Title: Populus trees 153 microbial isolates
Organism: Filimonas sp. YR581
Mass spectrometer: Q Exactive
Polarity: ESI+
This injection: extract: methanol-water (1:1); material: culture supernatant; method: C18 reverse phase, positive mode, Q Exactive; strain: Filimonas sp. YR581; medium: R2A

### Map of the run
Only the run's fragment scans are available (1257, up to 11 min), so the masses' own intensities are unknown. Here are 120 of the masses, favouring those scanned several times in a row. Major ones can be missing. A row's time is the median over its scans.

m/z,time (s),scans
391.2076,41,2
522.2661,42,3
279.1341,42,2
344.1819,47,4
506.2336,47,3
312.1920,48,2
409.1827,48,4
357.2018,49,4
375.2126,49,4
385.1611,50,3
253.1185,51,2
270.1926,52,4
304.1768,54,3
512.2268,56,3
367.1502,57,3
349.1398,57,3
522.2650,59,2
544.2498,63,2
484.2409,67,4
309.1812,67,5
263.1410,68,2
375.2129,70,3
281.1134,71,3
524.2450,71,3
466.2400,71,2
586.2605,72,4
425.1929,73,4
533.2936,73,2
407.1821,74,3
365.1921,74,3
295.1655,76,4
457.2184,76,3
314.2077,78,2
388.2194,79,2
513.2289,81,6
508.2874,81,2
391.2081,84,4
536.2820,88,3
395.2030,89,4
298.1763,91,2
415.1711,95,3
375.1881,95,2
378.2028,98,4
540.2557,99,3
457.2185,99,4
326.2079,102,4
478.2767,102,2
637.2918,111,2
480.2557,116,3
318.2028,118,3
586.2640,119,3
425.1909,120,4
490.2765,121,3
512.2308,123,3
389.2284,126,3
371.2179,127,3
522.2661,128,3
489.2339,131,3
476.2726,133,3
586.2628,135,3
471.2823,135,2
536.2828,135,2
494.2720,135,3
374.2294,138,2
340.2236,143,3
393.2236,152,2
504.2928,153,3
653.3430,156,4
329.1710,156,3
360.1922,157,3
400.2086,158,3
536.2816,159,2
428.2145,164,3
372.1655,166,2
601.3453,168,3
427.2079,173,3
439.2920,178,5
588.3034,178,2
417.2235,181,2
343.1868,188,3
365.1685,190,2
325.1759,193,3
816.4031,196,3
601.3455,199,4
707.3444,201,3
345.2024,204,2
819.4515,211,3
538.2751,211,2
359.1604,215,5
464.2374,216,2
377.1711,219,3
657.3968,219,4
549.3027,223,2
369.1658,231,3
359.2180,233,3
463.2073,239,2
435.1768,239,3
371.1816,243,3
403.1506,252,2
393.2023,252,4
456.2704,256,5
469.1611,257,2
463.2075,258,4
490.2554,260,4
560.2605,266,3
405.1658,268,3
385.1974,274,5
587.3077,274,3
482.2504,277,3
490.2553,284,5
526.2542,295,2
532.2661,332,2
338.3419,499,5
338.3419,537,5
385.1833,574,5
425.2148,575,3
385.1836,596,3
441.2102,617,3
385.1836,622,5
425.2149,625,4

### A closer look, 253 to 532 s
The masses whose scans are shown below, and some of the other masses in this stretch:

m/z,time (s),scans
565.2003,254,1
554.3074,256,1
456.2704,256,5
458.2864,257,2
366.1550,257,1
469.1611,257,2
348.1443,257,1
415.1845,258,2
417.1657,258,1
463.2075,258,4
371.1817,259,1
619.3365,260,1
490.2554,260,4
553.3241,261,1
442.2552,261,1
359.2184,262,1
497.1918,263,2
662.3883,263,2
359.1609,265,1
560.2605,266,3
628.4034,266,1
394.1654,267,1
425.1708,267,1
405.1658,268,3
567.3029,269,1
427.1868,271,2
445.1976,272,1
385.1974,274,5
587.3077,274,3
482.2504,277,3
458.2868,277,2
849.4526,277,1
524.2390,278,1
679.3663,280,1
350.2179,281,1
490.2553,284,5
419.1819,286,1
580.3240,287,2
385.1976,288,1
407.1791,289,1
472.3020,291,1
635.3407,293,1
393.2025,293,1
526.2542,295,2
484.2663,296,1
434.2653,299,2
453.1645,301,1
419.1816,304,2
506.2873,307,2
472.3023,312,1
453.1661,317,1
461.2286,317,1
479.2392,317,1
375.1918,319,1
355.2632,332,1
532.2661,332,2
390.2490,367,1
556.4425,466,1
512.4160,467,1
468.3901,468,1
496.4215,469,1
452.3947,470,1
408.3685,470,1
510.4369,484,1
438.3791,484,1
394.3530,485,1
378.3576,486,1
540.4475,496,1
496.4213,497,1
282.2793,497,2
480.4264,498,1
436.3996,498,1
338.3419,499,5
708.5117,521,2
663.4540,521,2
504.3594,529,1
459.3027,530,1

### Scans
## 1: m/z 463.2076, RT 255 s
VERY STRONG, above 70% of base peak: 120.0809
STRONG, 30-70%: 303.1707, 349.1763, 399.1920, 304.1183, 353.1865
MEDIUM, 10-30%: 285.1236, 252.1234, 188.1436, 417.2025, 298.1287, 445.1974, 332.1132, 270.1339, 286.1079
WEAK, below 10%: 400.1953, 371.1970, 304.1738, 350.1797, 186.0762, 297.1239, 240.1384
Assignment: C23H31N2O8+; most likely C23H30N2O8 as [M+H]+. No structure assigned.
Peaks:
m/z 186.0762 C8H12NO4+
m/z 188.1436 C13H18N+
m/z 240.1384 C16H18NO+
m/z 252.1234 C13H18NO4+
m/z 270.1339 C13H20NO5+ (loss of C10H11NO3)
m/z 285.1236 C16H17N2O3+ (loss of C7H14O5)
m/z 286.1079 C16H16NO4+ (loss of C7H15NO4)
m/z 297.1239 C17H17N2O3+ (loss of C6H14O5)
m/z 298.1287 C14H20NO6+ (loss of C9H11NO2)
m/z 303.1707 C17H23N2O3+ (loss of C6H8O5)
m/z 304.1183 C16H18NO5+ (loss of C7H13NO3)
m/z 332.1132 C17H18NO6+ (loss of C6H13NO2)
m/z 349.1763 C18H25N2O5+ (loss of C5H6O3)
m/z 353.1865 C21H25N2O3+ (loss of C2H6O5)
m/z 371.1970 C21H27N2O4+ (loss of C2H4O4)
m/z 399.1920 C22H27N2O5+ (loss of CH2O2 + H2O)
m/z 417.2025 C22H29N2O6+ (loss of CH2O2)
m/z 445.1974 C23H29N2O7+ (loss of H2O)

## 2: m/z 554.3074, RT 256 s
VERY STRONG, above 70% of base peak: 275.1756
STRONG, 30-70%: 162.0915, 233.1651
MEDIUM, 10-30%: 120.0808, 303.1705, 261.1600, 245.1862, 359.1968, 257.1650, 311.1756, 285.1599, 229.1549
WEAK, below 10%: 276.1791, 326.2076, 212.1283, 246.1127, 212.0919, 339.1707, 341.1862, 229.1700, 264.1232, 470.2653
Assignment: C27H44N3O9+; most likely C27H43N3O9 as [M+H]+. No structure assigned.
Peaks:
m/z 162.0915 C10H12NO+
m/z 212.0919 C10H14NO4+
m/z 212.1283 C11H18NO3+
m/z 229.1549 C11H21N2O3+
m/z 229.1700 C15H21N2+
m/z 233.1651 C14H21N2O+
m/z 245.1862 C12H25N2O3+
m/z 246.1127 C14H16NO3+
m/z 257.1650 C16H21N2O+
m/z 261.1600 C15H21N2O2+
m/z 264.1232 C14H18NO4+
m/z 275.1756 C16H23N2O2+
m/z 285.1599 C17H21N2O2+
m/z 303.1705 C17H23N2O3+
m/z 326.2076 C16H28N3O4+
m/z 359.1968 C20H27N2O4+ (loss of C7H17NO5)
m/z 470.2653 C26H36N3O5+

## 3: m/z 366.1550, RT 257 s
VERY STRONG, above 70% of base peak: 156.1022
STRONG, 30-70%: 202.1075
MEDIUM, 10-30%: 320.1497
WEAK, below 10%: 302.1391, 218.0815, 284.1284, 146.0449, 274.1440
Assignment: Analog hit: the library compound | CC(=O)OCC(NC(CC(C)C)C(=O)O)C(=O)O | [M+H]+ | delta +104.0262 | +C7H4O. So [M+H]+ of C18H23NO7. Treat the relationship as a lead only.
Peaks:
m/z 146.0449 C5H8NO4+
m/z 156.1022 C8H14NO2+
m/z 202.1075 C9H16NO4+ (loss of C9H8O3)
m/z 218.0815 C12H12NO3+ (loss of C6H12O4)
m/z 274.1440 C16H20NO3+ (loss of C2H4O4)
m/z 320.1497 C17H22NO5+ (loss of CH2O2)

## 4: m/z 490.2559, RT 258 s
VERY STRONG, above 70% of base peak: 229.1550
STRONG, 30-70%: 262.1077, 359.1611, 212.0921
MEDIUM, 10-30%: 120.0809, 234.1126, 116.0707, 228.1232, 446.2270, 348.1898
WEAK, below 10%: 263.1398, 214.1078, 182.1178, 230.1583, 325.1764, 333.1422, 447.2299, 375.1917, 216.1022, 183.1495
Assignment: C25H36N3O7+; most likely C25H35N3O7 as [M+H]+. No structure assigned.
Peaks:
m/z 116.0707 C5H10NO2+
m/z 182.1178 C10H16NO2+
m/z 183.1495 C10H19N2O+
m/z 212.0921 C10H14NO4+
m/z 214.1078 C10H16NO4+
m/z 216.1022 C13H14NO2+
m/z 228.1232 C11H18NO4+
m/z 229.1550 C11H21N2O3+
m/z 234.1126 C13H16NO3+
m/z 262.1077 C14H16NO4+
m/z 263.1398 C14H19N2O3+
m/z 325.1764 C16H25N2O5+ (loss of C9H11NO2)
m/z 359.1611 C19H23N2O5+ (loss of C6H13NO2)
m/z 375.1917 C20H27N2O5+ (loss of C5H9NO2)

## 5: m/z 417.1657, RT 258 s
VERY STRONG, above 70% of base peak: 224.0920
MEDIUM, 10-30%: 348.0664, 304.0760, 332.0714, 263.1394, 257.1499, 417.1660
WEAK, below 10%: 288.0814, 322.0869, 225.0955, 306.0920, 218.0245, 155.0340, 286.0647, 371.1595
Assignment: Tentative composition C21H25N2O7+.
Peaks:
m/z 155.0340 C7H7O4+
m/z 224.0920 C11H14NO4+ (loss of C10H11NO3)
m/z 263.1394 C14H19N2O3+ (loss of C7H6O4)
m/z 371.1595 C20H23N2O5+ (loss of CH2O2)
m/z 417.1660 C21H25N2O7+ precursor

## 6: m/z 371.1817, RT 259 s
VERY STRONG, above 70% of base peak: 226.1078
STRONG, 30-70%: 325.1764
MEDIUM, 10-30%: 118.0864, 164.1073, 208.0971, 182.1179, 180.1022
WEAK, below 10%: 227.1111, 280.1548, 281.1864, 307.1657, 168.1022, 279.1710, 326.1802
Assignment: C17H27N2O7+; most likely C17H26N2O7 as [M+H]+. No structure assigned.
Peaks:
m/z 118.0864 C5H12NO2+
m/z 164.1073 C10H14NO+
m/z 168.1022 C9H14NO2+
m/z 180.1022 C10H14NO2+ (loss of C7H13NO5)
m/z 182.1179 C10H16NO2+ (loss of C7H11NO5)
m/z 208.0971 C11H14NO3+ (loss of C6H13NO4)
m/z 226.1078 C11H16NO4+ (loss of C6H11NO3)
m/z 279.1710 C15H23N2O3+ (loss of C2H4O4)
m/z 280.1548 C15H22NO4+ (loss of C2H5NO3)
m/z 281.1864 C15H25N2O3+ (loss of C2H2O4)
m/z 307.1657 C16H23N2O4+ (loss of CH2O2 + H2O)
m/z 325.1764 C16H25N2O5+ (loss of CH2O2)

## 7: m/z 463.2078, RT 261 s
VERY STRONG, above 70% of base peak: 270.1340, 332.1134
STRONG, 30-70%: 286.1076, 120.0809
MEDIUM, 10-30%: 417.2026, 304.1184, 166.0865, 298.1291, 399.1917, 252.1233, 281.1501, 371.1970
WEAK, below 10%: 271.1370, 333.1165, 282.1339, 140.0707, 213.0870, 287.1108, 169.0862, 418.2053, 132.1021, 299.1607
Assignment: C23H31N2O8+; most likely C23H30N2O8 as [M+H]+. No structure assigned.
Peaks:
m/z 132.1021 C6H14NO2+
m/z 140.0707 C7H10NO2+
m/z 166.0865 C9H12NO2+
m/z 169.0862 C9H13O3+
m/z 213.0870 C9H13N2O4+
m/z 252.1233 C13H18NO4+
m/z 270.1340 C13H20NO5+ (loss of C10H11NO3)
m/z 281.1501 C14H21N2O4+ (loss of C9H10O4)
m/z 282.1339 C14H20NO5+ (loss of C9H11NO3)
m/z 286.1076 C16H16NO4+ (loss of C7H15NO4)
m/z 298.1291 C14H20NO6+ (loss of C9H11NO2)
m/z 299.1607 C14H23N2O5+ (loss of C9H8O3)
m/z 304.1184 C16H18NO5+ (loss of C7H13NO3)
m/z 332.1134 C17H18NO6+ (loss of C6H13NO2)
m/z 371.1970 C21H27N2O4+ (loss of C2H4O4)
m/z 399.1917 C22H27N2O5+ (loss of CH2O2 + H2O)
m/z 417.2026 C22H29N2O6+ (loss of CH2O2)

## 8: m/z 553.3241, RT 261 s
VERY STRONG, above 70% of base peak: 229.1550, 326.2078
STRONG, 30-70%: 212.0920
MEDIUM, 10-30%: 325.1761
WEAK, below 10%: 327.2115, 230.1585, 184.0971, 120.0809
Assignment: C27H45N4O8+; most likely C27H44N4O8 as [M+H]+. No structure assigned.
Peaks:
m/z 184.0971 C9H14NO3+
m/z 212.0920 C10H14NO4+
m/z 229.1550 C11H21N2O3+
m/z 325.1761 C16H25N2O5+
m/z 326.2078 C16H28N3O4+

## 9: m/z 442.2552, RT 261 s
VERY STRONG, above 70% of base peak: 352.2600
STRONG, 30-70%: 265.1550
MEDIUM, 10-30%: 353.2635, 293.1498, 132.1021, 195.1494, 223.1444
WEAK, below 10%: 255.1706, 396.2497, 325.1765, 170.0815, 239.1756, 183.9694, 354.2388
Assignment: Tentative composition C21H36N3O7+.
Peaks:
m/z 132.1021 C6H14NO2+
m/z 170.0815 C8H12NO3+
m/z 195.1494 C11H19N2O+
m/z 223.1444 C12H19N2O2+
m/z 239.1756 C13H23N2O2+
m/z 255.1706 C13H23N2O3+ (loss of C8H13NO4)
m/z 265.1550 C14H21N2O3+ (loss of C7H15NO4)
m/z 293.1498 C15H21N2O4+ (loss of C6H15NO3)
m/z 325.1765 C16H25N2O5+ (loss of C5H11NO2)
m/z 352.2600 C19H34N3O3+ (loss of C2H2O4)
m/z 354.2388 C18H32N3O4+ (loss of C3H4O3)
m/z 396.2497 C20H34N3O5+ (loss of CH2O2)

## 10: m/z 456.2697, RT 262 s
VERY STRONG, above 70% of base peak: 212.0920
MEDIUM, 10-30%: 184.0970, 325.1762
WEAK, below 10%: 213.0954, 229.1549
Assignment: C22H38N3O7+; most likely C22H37N3O7 as [M+H]+. No structure assigned.
Peaks:
m/z 184.0970 C9H14NO3+
m/z 212.0920 C10H14NO4+
m/z 229.1549 C11H21N2O3+
m/z 325.1762 C16H25N2O5+ (loss of C6H13NO2)

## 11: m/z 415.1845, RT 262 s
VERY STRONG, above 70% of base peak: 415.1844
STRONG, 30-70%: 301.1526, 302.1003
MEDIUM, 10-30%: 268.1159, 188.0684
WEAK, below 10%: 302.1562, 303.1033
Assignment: C20H28N2NaO6+; most likely C20H28N2O6 as [M+Na]+. No structure assigned.
Ranked candidates for C20H28N2O6 [M+Na]+:
CC(C)CC(NC(=O)C(Cc1ccccc1)NC(=O)CCCC(=O)O)C(=O)O (in silico) 0.09
CC(C)CC(NC(=O)CCCC(=O)O)C(=O)NC(Cc1ccccc1)C(=O)O (in silico) 0.05
other 0.86
Peaks:
m/z 188.0684 C9H11NNaO2+
m/z 268.1159 C11H19NNaO5+ (loss of C9H9NO)
m/z 301.1526 C15H22N2NaO3+ (loss of C5H6O3)
m/z 302.1003 C14H17NNaO5+ (loss of C6H11NO)
m/z 415.1844 C20H28N2NaO6+ precursor

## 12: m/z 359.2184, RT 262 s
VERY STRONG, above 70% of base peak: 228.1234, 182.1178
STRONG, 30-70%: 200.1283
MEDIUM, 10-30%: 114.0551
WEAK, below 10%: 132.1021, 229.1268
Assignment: C17H31N2O6+; most likely C17H30N2O6 as [M+H]+. No structure assigned.
Peaks:
m/z 114.0551 C5H8NO2+
m/z 132.1021 C6H14NO2+
m/z 182.1178 C10H16NO2+ (loss of C7H15NO4)
m/z 200.1283 C10H18NO3+ (loss of C7H13NO3)
m/z 228.1234 C11H18NO4+ (loss of C6H13NO2)

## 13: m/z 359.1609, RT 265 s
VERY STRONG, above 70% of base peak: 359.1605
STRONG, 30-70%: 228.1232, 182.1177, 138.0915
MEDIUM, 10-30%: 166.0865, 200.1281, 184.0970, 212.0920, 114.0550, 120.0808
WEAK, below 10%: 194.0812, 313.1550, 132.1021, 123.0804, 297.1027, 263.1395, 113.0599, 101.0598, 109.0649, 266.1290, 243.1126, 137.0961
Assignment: Tentative composition C19H23N2O5+.
Peaks:
m/z 101.0598 C5H9O2+
m/z 109.0649 C7H9O+
m/z 113.0599 C6H9O2+
m/z 114.0550 C5H8NO2+
m/z 123.0804 C8H11O+
m/z 132.1021 C6H14NO2+
m/z 137.0961 C9H13O+
m/z 138.0915 C8H12NO+
m/z 166.0865 C9H12NO2+ (loss of C10H11NO3)
m/z 182.1177 C10H16NO2+ (loss of C9H7NO3)
m/z 184.0970 C9H14NO3+ (loss of C10H9NO2)
m/z 194.0812 C10H12NO3+ (loss of C9H11NO2)
m/z 200.1281 C10H18NO3+ (loss of C9H5NO2)
m/z 212.0920 C10H14NO4+ (loss of C9H9NO)
m/z 228.1232 C11H18NO4+ (loss of C8H5NO)
m/z 243.1126 C14H15N2O2+ (loss of C5H8O3)
m/z 263.1395 C14H19N2O3+ (loss of C5H4O2)
m/z 313.1550 C18H21N2O3+ (loss of CH2O2)
m/z 359.1605 C19H23N2O5+ precursor

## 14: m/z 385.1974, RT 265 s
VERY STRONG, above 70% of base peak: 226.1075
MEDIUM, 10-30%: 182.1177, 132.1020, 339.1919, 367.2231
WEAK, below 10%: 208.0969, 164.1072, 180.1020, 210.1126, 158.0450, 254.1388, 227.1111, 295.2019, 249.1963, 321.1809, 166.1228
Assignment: C18H29N2O7+; most likely C18H28N2O7 as [M+H]+. No structure assigned.
Peaks:
m/z 132.1020 C6H14NO2+
m/z 158.0450 C6H8NO4+
m/z 164.1072 C10H14NO+
m/z 166.1228 C10H16NO+
m/z 180.1020 C10H14NO2+
m/z 182.1177 C10H16NO2+
m/z 208.0969 C11H14NO3+ (loss of C7H15NO4)
m/z 210.1126 C11H16NO3+ (loss of C7H13NO4)
m/z 226.1075 C11H16NO4+ (loss of C7H13NO3)
m/z 249.1963 C15H25N2O+ (loss of C3H4O6)
m/z 254.1388 C13H20NO4+ (loss of C5H9NO3)
m/z 295.2019 C16H27N2O3+ (loss of C2H2O4)
m/z 321.1809 C17H25N2O4+ (loss of CH2O2 + H2O)
m/z 339.1919 C17H27N2O5+ (loss of CH2O2)

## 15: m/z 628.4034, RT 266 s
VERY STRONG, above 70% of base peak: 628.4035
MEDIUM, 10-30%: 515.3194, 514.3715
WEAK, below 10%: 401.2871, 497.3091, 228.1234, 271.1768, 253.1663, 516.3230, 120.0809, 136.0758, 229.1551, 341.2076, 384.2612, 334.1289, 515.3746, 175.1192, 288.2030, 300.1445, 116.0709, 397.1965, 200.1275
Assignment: Formula: undetermined. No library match.

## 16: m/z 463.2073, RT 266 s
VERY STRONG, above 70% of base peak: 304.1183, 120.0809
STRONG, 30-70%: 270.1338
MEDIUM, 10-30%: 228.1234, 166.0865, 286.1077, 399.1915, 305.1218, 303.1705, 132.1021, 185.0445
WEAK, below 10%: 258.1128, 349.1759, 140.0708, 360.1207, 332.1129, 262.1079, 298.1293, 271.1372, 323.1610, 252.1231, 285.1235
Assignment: C23H31N2O8+; most likely C23H30N2O8 as [M+H]+. No structure assigned. Class: Carboxylic acids and derivatives.
Peaks:
m/z 132.1021 C6H14NO2+
m/z 140.0708 C7H10NO2+
m/z 166.0865 C9H12NO2+
m/z 185.0445 C8H9O5+
m/z 228.1234 C11H18NO4+
m/z 252.1231 C13H18NO4+
m/z 258.1128 C15H16NO3+
m/z 262.1079 C14H16NO4+
m/z 270.1338 C13H20NO5+ (loss of C10H11NO3)
m/z 285.1235 C16H17N2O3+ (loss of C7H14O5)
m/z 286.1077 C16H16NO4+ (loss of C7H15NO4)
m/z 298.1293 C14H20NO6+ (loss of C9H11NO2)
m/z 303.1705 C17H23N2O3+ (loss of C6H8O5)
m/z 304.1183 C16H18NO5+ (loss of C7H13NO3)
m/z 323.1610 C16H23N2O5+ (loss of C7H8O3)
m/z 332.1129 C17H18NO6+ (loss of C6H13NO2)
m/z 349.1759 C18H25N2O5+ (loss of C5H6O3)
m/z 399.1915 C22H27N2O5+ (loss of CH2O2 + H2O)

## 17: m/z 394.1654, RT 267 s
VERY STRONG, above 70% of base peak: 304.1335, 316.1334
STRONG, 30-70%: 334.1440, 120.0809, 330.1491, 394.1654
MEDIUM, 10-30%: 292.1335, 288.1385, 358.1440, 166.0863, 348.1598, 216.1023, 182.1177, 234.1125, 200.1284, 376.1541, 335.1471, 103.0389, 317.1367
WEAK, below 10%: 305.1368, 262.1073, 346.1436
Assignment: C23H24NO5+; most likely C23H23NO5 as [M+H]+. No structure assigned.
Peaks:
m/z 103.0389 C4H7O3+
m/z 166.0863 C9H12NO2+
m/z 182.1177 C10H16NO2+
m/z 216.1023 C13H14NO2+ (loss of C10H10O3)
m/z 234.1125 C13H16NO3+ (loss of C10H8O2)
m/z 262.1073 C14H16NO4+ (loss of C9H8O)
m/z 288.1385 C20H18NO+ (loss of C3H6O4)
m/z 292.1335 C19H18NO2+ (loss of C4H6O3)
m/z 304.1335 C20H18NO2+ (loss of C3H6O3)
m/z 316.1334 C21H18NO2+ (loss of C2H6O3)
m/z 330.1491 C22H20NO2+ (loss of CH2O2 + H2O)
m/z 334.1440 C21H20NO3+ (loss of C2H4O2)
m/z 346.1436 C22H20NO3+ (loss of CH4O2)
m/z 348.1598 C22H22NO3+ (loss of CH2O2)
m/z 358.1440 C23H20NO3+ (loss of 2 H2O)
m/z 376.1541 C23H22NO4+ (loss of H2O)
m/z 394.1654 C23H24NO5+ precursor

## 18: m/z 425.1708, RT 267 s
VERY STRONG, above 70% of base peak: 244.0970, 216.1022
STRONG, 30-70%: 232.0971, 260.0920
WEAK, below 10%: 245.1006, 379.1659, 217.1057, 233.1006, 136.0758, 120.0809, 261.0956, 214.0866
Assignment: C23H25N2O6+; most likely C23H24N2O6 as [M+H]+. No structure assigned.
Peaks:
m/z 214.0866 C13H12NO2+
m/z 216.1022 C13H14NO2+
m/z 232.0971 C13H14NO3+ (loss of C10H11NO3)
m/z 244.0970 C14H14NO3+ (loss of C9H11NO3)
m/z 260.0920 C14H14NO4+ (loss of C9H11NO2)
m/z 379.1659 C22H23N2O4+ (loss of CH2O2)

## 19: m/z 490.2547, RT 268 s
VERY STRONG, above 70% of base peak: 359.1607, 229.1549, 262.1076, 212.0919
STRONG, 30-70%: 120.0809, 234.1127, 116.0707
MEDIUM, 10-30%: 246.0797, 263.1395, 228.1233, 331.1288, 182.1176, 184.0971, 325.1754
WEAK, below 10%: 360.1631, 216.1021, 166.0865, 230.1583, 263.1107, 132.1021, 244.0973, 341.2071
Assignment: C25H36N3O7+; most likely C25H35N3O7 as [M+H]+. No structure assigned.
Peaks:
m/z 116.0707 C5H10NO2+
m/z 132.1021 C6H14NO2+
m/z 166.0865 C9H12NO2+
m/z 182.1176 C10H16NO2+
m/z 184.0971 C9H14NO3+
m/z 212.0919 C10H14NO4+
m/z 216.1021 C13H14NO2+
m/z 228.1233 C11H18NO4+
m/z 229.1549 C11H21N2O3+
m/z 234.1127 C13H16NO3+
m/z 244.0973 C14H14NO3+
m/z 246.0797 C16H10N2O+•
m/z 262.1076 C14H16NO4+
m/z 263.1395 C14H19N2O3+
m/z 325.1754 C16H25N2O5+ (loss of C9H11NO2)
m/z 331.1288 C17H19N2O5+ (loss of C8H17NO2)
m/z 341.2071 C17H29N2O5+ (loss of C8H7NO2)
m/z 359.1607 C19H23N2O5+ (loss of C6H13NO2)

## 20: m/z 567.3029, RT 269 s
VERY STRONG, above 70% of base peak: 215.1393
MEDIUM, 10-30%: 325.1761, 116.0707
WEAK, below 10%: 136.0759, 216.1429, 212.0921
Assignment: Low-mass fragments fit 116.0707 C5H10NO2+. Formula: undetermined. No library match.

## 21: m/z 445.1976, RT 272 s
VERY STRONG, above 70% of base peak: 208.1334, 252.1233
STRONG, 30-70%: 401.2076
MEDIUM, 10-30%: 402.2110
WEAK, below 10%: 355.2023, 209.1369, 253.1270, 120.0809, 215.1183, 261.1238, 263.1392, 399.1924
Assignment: C23H29N2O7+; most likely C23H28N2O7 as [M+H]+. No structure assigned.
Peaks:
m/z 208.1334 C12H18NO2+
m/z 215.1183 C13H15N2O+
m/z 252.1233 C13H18NO4+ (loss of C10H11NO3)
m/z 261.1238 C14H17N2O3+ (loss of C9H12O4)
m/z 263.1392 C14H19N2O3+ (loss of C9H10O4)
m/z 355.2023 C21H27N2O3+ (loss of C2H2O4)
m/z 399.1924 C22H27N2O5+ (loss of CH2O2)
m/z 401.2076 C22H29N2O5+ (loss of CO2)

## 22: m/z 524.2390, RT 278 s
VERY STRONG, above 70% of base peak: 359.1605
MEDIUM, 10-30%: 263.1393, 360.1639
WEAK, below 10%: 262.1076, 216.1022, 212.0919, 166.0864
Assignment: C28H34N3O7+; most likely C28H33N3O7 as [M+H]+. No structure assigned.
Peaks:
m/z 166.0864 C9H12NO2+
m/z 212.0919 C10H14NO4+
m/z 216.1022 C13H14NO2+
m/z 262.1076 C14H16NO4+
m/z 263.1393 C14H19N2O3+
m/z 359.1605 C19H23N2O5+ (loss of C9H11NO2)

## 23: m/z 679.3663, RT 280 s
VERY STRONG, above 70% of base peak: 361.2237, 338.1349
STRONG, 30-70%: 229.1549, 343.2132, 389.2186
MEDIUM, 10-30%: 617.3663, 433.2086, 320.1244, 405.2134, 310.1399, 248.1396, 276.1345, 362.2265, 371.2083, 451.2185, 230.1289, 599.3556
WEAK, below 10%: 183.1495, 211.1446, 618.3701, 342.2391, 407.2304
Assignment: Formula: undetermined. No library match.

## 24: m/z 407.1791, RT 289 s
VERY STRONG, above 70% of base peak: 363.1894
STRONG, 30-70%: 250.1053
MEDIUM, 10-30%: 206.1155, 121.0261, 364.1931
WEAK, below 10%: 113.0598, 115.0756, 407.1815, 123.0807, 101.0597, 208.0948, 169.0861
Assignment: C18H28N2NaO7+; most likely C18H28N2O7 as [M+Na]+. No structure assigned.
Peaks:
m/z 101.0597 C5H9O2+
m/z 113.0598 C6H9O2+
m/z 115.0756 C6H11O2+
m/z 121.0261 C5H6NaO2+
m/z 123.0807 C8H11O+
m/z 169.0861 C9H13O3+
m/z 206.1155 C10H17NNaO2+
m/z 208.0948 C9H15NNaO3+ (loss of C9H13NO4)
m/z 250.1053 C11H17NNaO4+ (loss of C7H11NO3)
m/z 363.1894 C17H28N2NaO5+ (loss of CO2)
m/z 407.1815 C18H28N2NaO7+ precursor

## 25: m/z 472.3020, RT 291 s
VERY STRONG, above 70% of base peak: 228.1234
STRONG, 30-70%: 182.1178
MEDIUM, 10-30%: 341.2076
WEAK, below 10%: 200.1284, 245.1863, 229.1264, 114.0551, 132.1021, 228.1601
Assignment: C23H42N3O7+; most likely C23H41N3O7 as [M+H]+. No structure assigned.
Peaks:
m/z 114.0551 C5H8NO2+
m/z 132.1021 C6H14NO2+
m/z 182.1178 C10H16NO2+
m/z 200.1284 C10H18NO3+
m/z 228.1234 C11H18NO4+
m/z 228.1601 C12H22NO3+
m/z 245.1863 C12H25N2O3+
m/z 341.2076 C17H29N2O5+ (loss of C6H13NO2)

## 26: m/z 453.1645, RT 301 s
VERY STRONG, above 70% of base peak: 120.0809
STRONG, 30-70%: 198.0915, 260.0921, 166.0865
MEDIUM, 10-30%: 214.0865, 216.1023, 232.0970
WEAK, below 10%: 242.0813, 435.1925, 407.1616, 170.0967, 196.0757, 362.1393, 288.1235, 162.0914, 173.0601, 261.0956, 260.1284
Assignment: C24H25N2O7+; most likely C24H24N2O7 as [M+H]+. No structure assigned.
Peaks:
m/z 162.0914 C10H12NO+
m/z 166.0865 C9H12NO2+
m/z 170.0967 C12H12N+
m/z 173.0601 C11H9O2+
m/z 196.0757 C13H10NO+
m/z 198.0915 C13H12NO+
m/z 214.0865 C13H12NO2+
m/z 216.1023 C13H14NO2+
m/z 232.0970 C13H14NO3+
m/z 242.0813 C14H12NO3+
m/z 260.0921 C14H14NO4+ (loss of C10H11NO3)
m/z 260.1284 C15H18NO3+ (loss of C9H7NO4)
m/z 288.1235 C16H18NO4+ (loss of C8H7NO3)
m/z 362.1393 C22H20NO4+ (loss of C2H5NO3)
m/z 407.1616 C23H23N2O5+ (loss of CH2O2)

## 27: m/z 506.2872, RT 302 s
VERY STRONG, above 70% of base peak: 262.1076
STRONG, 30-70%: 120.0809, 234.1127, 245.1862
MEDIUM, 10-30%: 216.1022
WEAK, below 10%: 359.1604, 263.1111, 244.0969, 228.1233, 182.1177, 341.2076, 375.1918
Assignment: C26H40N3O7+; most likely C26H39N3O7 as [M+H]+. No structure assigned. Class: Polypeptides.
Peaks:
m/z 182.1177 C10H16NO2+
m/z 216.1022 C13H14NO2+
m/z 228.1233 C11H18NO4+
m/z 234.1127 C13H16NO3+
m/z 244.0969 C14H14NO3+
m/z 245.1862 C12H25N2O3+
m/z 262.1076 C14H16NO4+
m/z 341.2076 C17H29N2O5+ (loss of C9H11NO2)
m/z 359.1604 C19H23N2O5+ (loss of C7H17NO2)
m/z 375.1918 C20H27N2O5+ (loss of C6H13NO2)

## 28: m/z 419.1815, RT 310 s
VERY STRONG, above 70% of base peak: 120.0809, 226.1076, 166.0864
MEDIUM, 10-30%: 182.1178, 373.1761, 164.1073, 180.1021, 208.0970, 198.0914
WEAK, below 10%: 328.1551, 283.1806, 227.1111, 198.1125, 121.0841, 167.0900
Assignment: C21H27N2O7+; most likely C21H26N2O7 as [M+H]+. No structure assigned.
Peaks:
m/z 164.1073 C10H14NO+
m/z 166.0864 C9H12NO2+
m/z 180.1021 C10H14NO2+
m/z 182.1178 C10H16NO2+
m/z 198.0914 C13H12NO+
m/z 198.1125 C10H16NO3+
m/z 208.0970 C11H14NO3+
m/z 226.1076 C11H16NO4+ (loss of C10H11NO3)
m/z 283.1806 C18H23N2O+ (loss of C3H4O6)
m/z 328.1551 C19H22NO4+ (loss of C2H5NO3)
m/z 373.1761 C20H25N2O5+ (loss of CH2O2)

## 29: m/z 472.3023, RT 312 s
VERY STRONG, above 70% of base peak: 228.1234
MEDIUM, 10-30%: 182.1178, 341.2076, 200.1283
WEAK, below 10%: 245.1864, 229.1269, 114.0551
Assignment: C23H42N3O7+; most likely C23H41N3O7 as [M+H]+. No structure assigned. Class: Carboxylic acids and derivatives.
Peaks:
m/z 114.0551 C5H8NO2+
m/z 182.1178 C10H16NO2+
m/z 200.1283 C10H18NO3+
m/z 228.1234 C11H18NO4+
m/z 245.1864 C12H25N2O3+
m/z 341.2076 C17H29N2O5+ (loss of C6H13NO2)

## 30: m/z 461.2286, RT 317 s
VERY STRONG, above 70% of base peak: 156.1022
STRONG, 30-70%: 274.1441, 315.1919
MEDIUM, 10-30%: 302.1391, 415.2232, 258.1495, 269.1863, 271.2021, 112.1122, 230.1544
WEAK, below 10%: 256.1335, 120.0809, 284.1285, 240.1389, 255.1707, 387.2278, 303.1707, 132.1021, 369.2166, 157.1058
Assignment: C24H33N2O7+; most likely C24H32N2O7 as [M+H]+. No structure assigned.
Peaks:
m/z 112.1122 C7H14N+
m/z 132.1021 C6H14NO2+
m/z 156.1022 C8H14NO2+
m/z 230.1544 C15H20NO+
m/z 240.1389 C16H18NO+
m/z 255.1707 C13H23N2O3+
m/z 256.1335 C16H18NO2+
m/z 258.1495 C16H20NO2+
m/z 269.1863 C14H25N2O3+ (loss of C10H8O4)
m/z 271.2021 C14H27N2O3+ (loss of C10H6O4)
m/z 274.1441 C16H20NO3+ (loss of C8H13NO4)
m/z 284.1285 C17H18NO3+ (loss of C7H15NO4)
m/z 302.1391 C17H20NO4+ (loss of C7H13NO3)
m/z 303.1707 C17H23N2O3+ (loss of C7H10O4)
m/z 315.1919 C15H27N2O5+ (loss of C9H6O2)
m/z 369.2166 C22H29N2O3+ (loss of C2H4O4)
m/z 387.2278 C22H31N2O4+ (loss of C2H2O3)
m/z 415.2232 C23H31N2O5+ (loss of CH2O2)

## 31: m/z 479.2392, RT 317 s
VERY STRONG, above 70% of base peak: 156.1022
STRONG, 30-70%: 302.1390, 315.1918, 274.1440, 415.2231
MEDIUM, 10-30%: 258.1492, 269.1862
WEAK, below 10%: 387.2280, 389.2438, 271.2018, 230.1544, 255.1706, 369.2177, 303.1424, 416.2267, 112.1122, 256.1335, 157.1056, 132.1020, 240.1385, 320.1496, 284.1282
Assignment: C24H35N2O8+; most likely C24H34N2O8 as [M+H]+. No structure assigned.
Peaks:
m/z 112.1122 C7H14N+
m/z 132.1020 C6H14NO2+
m/z 156.1022 C8H14NO2+
m/z 230.1544 C15H20NO+
m/z 240.1385 C16H18NO+
m/z 255.1706 C13H23N2O3+
m/z 256.1335 C16H18NO2+
m/z 258.1492 C16H20NO2+
m/z 269.1862 C14H25N2O3+
m/z 271.2018 C14H27N2O3+
m/z 274.1440 C16H20NO3+
m/z 284.1282 C17H18NO3+ (loss of C7H17NO5)
m/z 302.1390 C17H20NO4+ (loss of C7H15NO4)
m/z 315.1918 C15H27N2O5+ (loss of C9H8O3)
m/z 320.1496 C17H22NO5+ (loss of C7H13NO3)
m/z 369.2177 C22H29N2O3+ (loss of C2H6O5)
m/z 387.2280 C22H31N2O4+ (loss of C2H4O4)
m/z 389.2438 C22H33N2O4+ (loss of C2H2O4)
m/z 415.2231 C23H31N2O5+ (loss of CH2O2 + H2O)

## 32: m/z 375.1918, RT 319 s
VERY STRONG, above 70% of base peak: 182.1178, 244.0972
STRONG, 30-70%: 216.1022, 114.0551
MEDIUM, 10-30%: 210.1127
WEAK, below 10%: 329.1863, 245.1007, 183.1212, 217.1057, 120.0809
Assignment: C20H27N2O5+; most likely C20H26N2O5 as [M+H]+. No structure assigned. Class: Carboxylic acids and derivatives.
Peaks:
m/z 114.0551 C5H8NO2+
m/z 182.1178 C10H16NO2+ (loss of C10H11NO3)
m/z 210.1127 C11H16NO3+ (loss of C9H11NO2)
m/z 216.1022 C13H14NO2+ (loss of C7H13NO3)
m/z 244.0972 C14H14NO3+ (loss of C6H13NO2)
m/z 329.1863 C19H25N2O3+ (loss of CH2O2)

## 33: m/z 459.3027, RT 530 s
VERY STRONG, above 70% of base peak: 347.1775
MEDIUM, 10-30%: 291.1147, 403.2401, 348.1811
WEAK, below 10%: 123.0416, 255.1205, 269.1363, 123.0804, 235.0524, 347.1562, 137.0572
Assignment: C28H44O3P+; most likely C28H43O3P as [M+H]+. No structure assigned.
Ranked candidates for C28H43O3P [M+H]+:
bis(2,4-ditert-butylphenyl) hydrogen phosphite, CC(C)(C)c1ccc(OP(O)Oc2ccc(C(C)(C)C)cc2C(C)(C)C)c(C(C)(C)C)c1 0.47
bis(3,4-ditert-butylphenyl) hydrogen phosphite, CC(C)(C)c1ccc(OP(O)Oc2ccc(C(C)(C)C)c(C(C)(C)C)c2)cc1C(C)(C)C 0.04
bis(2,6-ditert-butylphenyl) hydrogen phosphite, CC(C)(C)c1cccc(C(C)(C)C)c1OP(O)Oc1c(C(C)(C)C)cccc1C(C)(C)C 0.04
other 0.45
Peaks:
m/z 235.0524 C12H12O3P+
m/z 291.1147 C16H20O3P+ (loss of C12H24)
m/z 347.1775 C20H28O3P+ (loss of C8H16)
m/z 403.2401 C24H36O3P+ (loss of C4H8)

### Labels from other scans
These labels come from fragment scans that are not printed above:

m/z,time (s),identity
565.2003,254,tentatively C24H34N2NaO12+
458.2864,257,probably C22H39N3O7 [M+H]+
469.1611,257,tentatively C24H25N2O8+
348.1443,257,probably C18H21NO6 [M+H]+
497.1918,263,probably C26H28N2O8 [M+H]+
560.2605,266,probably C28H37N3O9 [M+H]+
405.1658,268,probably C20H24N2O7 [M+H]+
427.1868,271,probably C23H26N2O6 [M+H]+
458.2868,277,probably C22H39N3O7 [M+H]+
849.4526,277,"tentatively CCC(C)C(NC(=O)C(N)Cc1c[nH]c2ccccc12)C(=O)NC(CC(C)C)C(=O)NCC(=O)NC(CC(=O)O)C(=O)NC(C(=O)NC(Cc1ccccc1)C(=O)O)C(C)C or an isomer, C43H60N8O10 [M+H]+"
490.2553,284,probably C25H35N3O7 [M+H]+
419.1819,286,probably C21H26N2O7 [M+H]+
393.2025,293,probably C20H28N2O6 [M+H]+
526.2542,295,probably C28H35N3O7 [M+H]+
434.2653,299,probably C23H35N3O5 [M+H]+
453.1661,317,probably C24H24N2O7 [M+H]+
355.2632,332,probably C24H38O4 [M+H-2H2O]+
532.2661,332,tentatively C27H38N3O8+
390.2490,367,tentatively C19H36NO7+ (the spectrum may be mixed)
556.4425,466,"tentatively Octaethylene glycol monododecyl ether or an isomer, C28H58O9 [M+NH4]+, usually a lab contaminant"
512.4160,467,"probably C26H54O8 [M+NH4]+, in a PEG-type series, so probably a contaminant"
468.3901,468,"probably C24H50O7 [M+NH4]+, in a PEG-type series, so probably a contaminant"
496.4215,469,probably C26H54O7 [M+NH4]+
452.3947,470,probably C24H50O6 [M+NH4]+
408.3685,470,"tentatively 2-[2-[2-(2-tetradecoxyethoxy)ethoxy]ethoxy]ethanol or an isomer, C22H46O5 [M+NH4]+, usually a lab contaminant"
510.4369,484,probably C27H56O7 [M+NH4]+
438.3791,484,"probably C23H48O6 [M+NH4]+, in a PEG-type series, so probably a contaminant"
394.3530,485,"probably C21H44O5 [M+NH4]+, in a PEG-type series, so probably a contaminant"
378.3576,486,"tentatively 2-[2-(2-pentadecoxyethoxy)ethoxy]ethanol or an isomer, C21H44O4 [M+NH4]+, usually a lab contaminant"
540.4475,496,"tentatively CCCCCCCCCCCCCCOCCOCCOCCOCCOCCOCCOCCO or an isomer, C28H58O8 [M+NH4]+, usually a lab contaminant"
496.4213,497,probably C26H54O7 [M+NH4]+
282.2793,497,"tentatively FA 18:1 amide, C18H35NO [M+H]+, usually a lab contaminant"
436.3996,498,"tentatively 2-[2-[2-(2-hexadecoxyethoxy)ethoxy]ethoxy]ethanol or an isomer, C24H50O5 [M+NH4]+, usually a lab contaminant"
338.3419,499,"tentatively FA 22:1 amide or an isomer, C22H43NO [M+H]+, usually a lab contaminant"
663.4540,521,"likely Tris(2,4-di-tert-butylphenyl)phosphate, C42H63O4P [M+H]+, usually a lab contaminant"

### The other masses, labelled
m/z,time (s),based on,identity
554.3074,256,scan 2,probably C27H43N3O9 [M+H]+
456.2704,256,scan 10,probably C22H37N3O7 [M+H]+
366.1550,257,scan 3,probably C18H23NO7 [M+H]+
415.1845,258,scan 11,probably C20H28N2O6 [M+Na]+
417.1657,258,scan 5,tentatively C21H25N2O7+
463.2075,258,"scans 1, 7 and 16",probably C23H30N2O8 [M+H]+
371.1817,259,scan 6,probably C17H26N2O7 [M+H]+
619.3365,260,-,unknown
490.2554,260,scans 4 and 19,probably C25H35N3O7 [M+H]+
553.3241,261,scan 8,probably C27H44N4O8 [M+H]+
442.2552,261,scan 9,tentatively C21H36N3O7+
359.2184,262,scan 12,probably C17H30N2O6 [M+H]+
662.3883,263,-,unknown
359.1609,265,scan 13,tentatively C19H23N2O5+
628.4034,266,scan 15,unknown
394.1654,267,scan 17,probably C23H23NO5 [M+H]+
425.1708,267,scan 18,probably C23H24N2O6 [M+H]+
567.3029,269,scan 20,unknown
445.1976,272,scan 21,probably C23H28N2O7 [M+H]+
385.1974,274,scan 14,probably C18H28N2O7 [M+H]+
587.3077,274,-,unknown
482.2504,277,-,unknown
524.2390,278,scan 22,probably C28H33N3O7 [M+H]+
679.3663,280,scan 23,unknown
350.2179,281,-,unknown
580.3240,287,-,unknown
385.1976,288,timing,probably [M+H]+ of the molecule that gives 407.1791 (C18H28N2O7)
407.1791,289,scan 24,probably C18H28N2O7 [M+Na]+
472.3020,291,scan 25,probably C23H41N3O7 [M+H]+
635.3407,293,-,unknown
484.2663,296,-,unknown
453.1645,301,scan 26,probably C24H24N2O7 [M+H]+
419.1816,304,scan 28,probably C21H26N2O7 [M+H]+
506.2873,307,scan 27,probably C26H39N3O7 [M+H]+
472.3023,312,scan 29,probably C23H41N3O7 [M+H]+
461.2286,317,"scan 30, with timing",probably [M+H-H2O]+ of the molecule that gives 479.2392 (C24H34N2O8)
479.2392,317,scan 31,probably C24H34N2O8 [M+H]+
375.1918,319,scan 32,probably C20H26N2O5 [M+H]+
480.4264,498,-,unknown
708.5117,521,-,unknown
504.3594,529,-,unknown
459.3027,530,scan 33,probably C28H43O3P [M+H]+

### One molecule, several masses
- At 289 s, 2 masses probably come from one molecule, C18H28N2O7: 407.1791 [M+Na]+ and 385.1976 [M+H]+.
- At 317 s, 2 masses probably come from one molecule, C24H34N2O8: 479.2392 [M+H]+ and 461.2286 [M+H-H2O]+.